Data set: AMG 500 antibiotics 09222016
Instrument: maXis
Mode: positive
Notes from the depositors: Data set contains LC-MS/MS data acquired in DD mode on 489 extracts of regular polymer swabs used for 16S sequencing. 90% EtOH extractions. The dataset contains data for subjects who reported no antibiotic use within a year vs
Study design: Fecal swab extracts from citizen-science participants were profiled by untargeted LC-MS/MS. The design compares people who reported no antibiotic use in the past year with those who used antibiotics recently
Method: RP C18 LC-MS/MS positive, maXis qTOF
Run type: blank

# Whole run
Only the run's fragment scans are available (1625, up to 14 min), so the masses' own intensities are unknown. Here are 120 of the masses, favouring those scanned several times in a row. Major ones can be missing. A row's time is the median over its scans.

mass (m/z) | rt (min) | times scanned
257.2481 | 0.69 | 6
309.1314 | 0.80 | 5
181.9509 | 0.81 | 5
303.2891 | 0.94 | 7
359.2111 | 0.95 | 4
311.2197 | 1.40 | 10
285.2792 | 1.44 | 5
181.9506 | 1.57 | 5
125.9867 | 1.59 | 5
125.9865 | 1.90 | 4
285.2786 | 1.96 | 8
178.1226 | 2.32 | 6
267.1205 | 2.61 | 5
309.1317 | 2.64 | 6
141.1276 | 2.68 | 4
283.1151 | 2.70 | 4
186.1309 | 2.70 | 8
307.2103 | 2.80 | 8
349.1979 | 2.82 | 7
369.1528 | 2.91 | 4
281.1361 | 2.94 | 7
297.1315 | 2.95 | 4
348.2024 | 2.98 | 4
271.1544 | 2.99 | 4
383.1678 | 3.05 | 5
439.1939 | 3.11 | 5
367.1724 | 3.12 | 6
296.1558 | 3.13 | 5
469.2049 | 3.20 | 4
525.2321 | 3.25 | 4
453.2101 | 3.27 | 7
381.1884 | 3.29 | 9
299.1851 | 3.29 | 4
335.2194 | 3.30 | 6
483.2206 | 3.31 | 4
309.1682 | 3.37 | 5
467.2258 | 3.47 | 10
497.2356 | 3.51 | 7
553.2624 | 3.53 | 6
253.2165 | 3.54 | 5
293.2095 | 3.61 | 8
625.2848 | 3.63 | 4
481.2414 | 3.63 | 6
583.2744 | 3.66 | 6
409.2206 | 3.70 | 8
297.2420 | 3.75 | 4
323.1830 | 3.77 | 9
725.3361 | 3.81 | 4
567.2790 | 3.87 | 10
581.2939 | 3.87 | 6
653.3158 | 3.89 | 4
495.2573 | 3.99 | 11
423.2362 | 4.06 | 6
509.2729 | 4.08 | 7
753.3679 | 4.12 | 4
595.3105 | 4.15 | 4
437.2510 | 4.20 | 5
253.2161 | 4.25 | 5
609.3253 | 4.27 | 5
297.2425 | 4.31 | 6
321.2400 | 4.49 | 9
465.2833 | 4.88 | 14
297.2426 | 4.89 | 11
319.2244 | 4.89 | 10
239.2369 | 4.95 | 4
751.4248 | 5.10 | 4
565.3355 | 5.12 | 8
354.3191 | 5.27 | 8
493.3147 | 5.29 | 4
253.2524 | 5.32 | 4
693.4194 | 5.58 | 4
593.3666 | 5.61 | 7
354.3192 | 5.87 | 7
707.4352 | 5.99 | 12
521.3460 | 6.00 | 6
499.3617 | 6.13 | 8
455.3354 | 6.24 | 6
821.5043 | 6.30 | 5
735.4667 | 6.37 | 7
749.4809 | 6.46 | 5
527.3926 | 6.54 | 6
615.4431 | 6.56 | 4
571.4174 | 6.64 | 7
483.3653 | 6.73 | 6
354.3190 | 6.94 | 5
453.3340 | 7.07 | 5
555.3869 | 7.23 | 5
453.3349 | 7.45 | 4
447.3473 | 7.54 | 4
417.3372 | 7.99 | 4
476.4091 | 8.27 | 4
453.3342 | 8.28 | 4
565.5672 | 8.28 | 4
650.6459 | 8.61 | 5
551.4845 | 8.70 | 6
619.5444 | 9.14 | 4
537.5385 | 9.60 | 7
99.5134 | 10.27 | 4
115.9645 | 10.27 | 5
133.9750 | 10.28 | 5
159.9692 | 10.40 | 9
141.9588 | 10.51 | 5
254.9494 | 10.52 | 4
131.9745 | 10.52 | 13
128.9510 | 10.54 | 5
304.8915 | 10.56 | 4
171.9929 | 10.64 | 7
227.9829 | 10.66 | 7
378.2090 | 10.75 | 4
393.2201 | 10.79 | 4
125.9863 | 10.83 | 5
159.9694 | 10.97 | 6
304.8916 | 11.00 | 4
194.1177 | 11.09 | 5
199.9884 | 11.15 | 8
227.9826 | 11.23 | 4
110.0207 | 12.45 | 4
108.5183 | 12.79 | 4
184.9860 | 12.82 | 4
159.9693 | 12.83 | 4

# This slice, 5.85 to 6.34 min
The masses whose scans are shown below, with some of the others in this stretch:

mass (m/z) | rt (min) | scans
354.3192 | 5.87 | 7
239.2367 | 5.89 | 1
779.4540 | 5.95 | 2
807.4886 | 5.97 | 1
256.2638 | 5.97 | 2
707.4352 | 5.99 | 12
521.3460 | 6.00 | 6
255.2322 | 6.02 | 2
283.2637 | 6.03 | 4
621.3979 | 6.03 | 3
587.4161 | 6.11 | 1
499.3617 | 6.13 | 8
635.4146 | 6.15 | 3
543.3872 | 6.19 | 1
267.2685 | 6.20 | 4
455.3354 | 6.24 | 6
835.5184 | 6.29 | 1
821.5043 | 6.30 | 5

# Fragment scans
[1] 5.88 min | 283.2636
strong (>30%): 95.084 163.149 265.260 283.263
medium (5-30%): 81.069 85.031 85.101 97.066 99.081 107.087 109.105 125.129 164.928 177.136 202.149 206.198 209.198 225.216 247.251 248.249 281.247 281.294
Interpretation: Best ion formula, uncertain: C18H35O2+. Some main peaks are unassigned, so the spectrum may be mixed.

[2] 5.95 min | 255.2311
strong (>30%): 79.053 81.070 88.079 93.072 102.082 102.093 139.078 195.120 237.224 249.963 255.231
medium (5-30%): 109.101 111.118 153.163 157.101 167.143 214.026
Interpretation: C16H31O2+; most likely C16H30O2 as [M+H]+. No structure assigned.

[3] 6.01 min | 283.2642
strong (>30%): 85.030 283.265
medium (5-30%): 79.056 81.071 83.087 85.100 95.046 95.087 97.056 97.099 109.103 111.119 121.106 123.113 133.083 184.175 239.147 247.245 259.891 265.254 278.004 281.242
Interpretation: The ion is C18H35O2+. A better scan would help confirm this.

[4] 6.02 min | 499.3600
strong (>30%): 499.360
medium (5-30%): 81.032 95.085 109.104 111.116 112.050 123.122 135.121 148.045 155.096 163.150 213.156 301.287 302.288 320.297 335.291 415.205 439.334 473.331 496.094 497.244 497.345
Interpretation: Best ion formula, uncertain: C26H52NaO7+. This ion alone may not settle the call.

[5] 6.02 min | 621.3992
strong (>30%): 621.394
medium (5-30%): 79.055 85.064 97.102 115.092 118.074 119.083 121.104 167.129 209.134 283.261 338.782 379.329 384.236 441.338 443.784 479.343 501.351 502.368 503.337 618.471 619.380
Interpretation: By mass alone: 97.102 C7H13+, 79.055 C6H7+.

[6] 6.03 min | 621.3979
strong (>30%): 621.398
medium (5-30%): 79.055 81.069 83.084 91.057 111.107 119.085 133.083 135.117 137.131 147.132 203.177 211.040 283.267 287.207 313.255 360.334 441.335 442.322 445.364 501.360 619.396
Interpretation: Mass differences fit C6H8O6 to 445.364, C6H12O6 to 441.335. By mass alone: 135.117 C10H15+, 119.085 C9H11+, 81.069 C6H9+, 79.055 C6H7+.

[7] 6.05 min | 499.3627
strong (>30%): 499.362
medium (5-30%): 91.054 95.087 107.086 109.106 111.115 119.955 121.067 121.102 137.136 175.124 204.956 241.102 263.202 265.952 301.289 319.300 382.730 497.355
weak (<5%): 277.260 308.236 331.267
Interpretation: Best ion formula, uncertain: C26H52NaO7+. This ion alone may not settle the call.

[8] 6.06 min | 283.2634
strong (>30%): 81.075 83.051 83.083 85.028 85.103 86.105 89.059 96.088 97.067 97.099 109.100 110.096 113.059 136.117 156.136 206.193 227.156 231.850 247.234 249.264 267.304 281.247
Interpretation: By mass alone: 89.059 C4H9O2+, 85.028 C4H5O2+.

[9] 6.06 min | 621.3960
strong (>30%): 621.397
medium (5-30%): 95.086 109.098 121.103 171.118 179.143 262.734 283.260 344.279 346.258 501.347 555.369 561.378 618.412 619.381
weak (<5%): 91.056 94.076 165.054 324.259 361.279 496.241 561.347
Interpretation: By mass alone: 95.086 C7H11+.

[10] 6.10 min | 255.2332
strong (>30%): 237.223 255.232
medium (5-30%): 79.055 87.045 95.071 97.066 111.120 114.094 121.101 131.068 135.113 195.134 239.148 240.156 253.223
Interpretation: Best ion formula, uncertain: C16H31O2+.

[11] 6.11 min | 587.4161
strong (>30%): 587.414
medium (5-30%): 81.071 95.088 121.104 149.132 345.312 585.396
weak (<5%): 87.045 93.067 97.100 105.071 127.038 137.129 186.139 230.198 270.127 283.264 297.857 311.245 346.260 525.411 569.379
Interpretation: By mass alone: 81.071 C6H9+.

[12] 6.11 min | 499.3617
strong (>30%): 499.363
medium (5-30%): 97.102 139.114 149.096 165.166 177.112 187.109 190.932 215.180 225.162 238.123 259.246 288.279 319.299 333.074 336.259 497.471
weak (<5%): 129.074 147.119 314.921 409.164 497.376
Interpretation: Mass differences fit C6H12O6 to 319.299. By mass alone: 149.096 C10H13O+, 97.102 C7H13+.

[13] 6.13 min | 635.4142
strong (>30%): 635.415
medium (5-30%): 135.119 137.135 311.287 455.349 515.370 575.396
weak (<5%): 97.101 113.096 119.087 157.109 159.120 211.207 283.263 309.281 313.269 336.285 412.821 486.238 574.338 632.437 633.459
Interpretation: Best ion formula, uncertain: C36H59O9+.

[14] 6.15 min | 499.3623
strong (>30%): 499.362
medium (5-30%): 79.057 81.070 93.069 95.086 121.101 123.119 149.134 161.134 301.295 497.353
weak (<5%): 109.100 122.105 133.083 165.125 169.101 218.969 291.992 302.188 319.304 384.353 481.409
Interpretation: Best ion formula, uncertain: C26H52NaO7+. This ion alone may not settle the call.

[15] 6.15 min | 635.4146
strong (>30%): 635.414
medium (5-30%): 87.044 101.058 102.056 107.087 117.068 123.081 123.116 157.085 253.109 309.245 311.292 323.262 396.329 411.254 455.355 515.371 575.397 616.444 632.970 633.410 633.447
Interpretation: Best ion formula, uncertain: C36H59O9+.

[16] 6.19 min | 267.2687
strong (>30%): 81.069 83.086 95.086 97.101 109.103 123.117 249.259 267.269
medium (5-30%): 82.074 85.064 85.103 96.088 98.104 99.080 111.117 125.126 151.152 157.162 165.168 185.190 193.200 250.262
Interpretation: The ion is C18H35O+.
Peak formulas, by exact mass: 267.269 C18H35O+ (precursor); 249.259 C18H33+; 185.190 C12H25O+; 123.117 C9H15+; 111.117 C8H15+; 99.080 C6H11O+; 97.101 C7H13+; 95.086 C7H11+; 85.064 C5H9O+; 83.086 C6H11+; 81.069 C6H9+

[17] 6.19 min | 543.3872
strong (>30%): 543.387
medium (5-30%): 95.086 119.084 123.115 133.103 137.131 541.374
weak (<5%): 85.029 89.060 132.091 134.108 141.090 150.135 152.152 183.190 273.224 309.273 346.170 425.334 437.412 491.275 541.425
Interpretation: The ion is C28H56NaO8+. This ion alone may not settle the call.

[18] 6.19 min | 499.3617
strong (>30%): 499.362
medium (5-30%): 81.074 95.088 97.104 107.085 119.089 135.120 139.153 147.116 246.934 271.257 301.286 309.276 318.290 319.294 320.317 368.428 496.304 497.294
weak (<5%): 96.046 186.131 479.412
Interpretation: Best ion formula, uncertain: C26H52NaO7+. This ion alone may not settle the call.

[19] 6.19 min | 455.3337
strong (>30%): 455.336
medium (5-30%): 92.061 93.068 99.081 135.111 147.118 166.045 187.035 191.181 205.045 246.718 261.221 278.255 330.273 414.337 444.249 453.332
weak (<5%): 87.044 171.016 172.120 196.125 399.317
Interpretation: By mass alone: 147.118 C11H15+, 99.081 C6H11O+, 87.044 C4H7O2+.

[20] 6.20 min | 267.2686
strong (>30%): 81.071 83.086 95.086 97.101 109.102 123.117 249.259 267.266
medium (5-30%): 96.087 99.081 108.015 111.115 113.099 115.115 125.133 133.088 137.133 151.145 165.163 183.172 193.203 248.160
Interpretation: The ion is C18H35O+.
Peak formulas, by exact mass: 267.266 C18H35O+ (precursor); 249.259 C18H33+; 165.163 C12H21+; 137.133 C10H17+; 125.133 C9H17+; 123.117 C9H15+; 109.102 C8H13+; 99.081 C6H11O+; 97.101 C7H13+; 95.086 C7H11+; 83.086 C6H11+

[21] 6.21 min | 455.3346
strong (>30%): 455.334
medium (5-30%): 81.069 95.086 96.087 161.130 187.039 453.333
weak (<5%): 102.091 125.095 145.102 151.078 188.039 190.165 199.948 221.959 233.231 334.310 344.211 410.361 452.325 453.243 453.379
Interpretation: By mass alone: 95.086 C7H11+.

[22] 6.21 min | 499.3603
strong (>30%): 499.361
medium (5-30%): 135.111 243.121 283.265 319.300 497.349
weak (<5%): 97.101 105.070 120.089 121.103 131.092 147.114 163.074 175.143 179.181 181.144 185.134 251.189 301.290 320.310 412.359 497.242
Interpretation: The ion is C26H52NaO7+. This ion alone may not settle the call.

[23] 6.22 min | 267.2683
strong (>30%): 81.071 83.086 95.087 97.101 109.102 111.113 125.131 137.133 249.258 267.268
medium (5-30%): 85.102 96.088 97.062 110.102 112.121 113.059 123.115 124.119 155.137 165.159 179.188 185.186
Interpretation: The ion is C18H35O+. A better scan would help confirm this.

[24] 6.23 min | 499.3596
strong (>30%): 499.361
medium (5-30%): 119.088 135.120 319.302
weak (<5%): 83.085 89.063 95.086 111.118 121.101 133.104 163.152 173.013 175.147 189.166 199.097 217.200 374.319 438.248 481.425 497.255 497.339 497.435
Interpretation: Best ion formula, uncertain: C26H52NaO7+. This ion alone may not settle the call.

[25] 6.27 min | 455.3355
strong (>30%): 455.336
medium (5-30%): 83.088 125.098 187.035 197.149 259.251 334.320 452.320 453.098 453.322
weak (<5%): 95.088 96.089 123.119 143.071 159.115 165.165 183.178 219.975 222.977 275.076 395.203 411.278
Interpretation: By mass alone: 143.071 C7H11O3+.

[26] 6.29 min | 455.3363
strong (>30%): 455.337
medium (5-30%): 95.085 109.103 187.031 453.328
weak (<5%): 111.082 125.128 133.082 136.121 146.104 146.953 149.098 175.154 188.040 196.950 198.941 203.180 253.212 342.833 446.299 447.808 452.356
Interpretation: By mass alone: 95.085 C7H11+.

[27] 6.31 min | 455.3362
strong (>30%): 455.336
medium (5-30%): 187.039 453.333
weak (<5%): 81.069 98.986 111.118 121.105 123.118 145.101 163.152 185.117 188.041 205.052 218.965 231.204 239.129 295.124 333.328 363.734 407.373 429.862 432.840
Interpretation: By mass alone: 145.101 C11H13+, 123.118 C9H15+, 111.118 C8H15+.

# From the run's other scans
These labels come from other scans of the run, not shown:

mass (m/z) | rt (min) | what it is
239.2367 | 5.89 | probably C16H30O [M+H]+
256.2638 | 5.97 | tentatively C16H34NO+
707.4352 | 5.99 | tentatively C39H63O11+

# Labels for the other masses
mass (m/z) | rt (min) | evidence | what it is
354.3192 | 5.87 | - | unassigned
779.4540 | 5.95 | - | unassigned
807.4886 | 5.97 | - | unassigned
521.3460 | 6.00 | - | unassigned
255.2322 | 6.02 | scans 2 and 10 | probably C16H30O2 [M+H]+
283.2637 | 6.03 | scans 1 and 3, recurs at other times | tentatively C18H35O2+ (the spectrum may be mixed) (perhaps background, or a peak's tail)
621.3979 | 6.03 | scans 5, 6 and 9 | unassigned
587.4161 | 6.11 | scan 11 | unassigned
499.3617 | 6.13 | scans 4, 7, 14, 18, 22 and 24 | tentatively C26H52NaO7+
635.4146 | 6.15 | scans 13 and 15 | tentatively C36H59O9+
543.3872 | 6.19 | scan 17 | probably C28H56NaO8+
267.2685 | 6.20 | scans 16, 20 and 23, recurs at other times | C18H35O+ (perhaps background, or a peak's tail)
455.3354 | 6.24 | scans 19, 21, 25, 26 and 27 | unassigned
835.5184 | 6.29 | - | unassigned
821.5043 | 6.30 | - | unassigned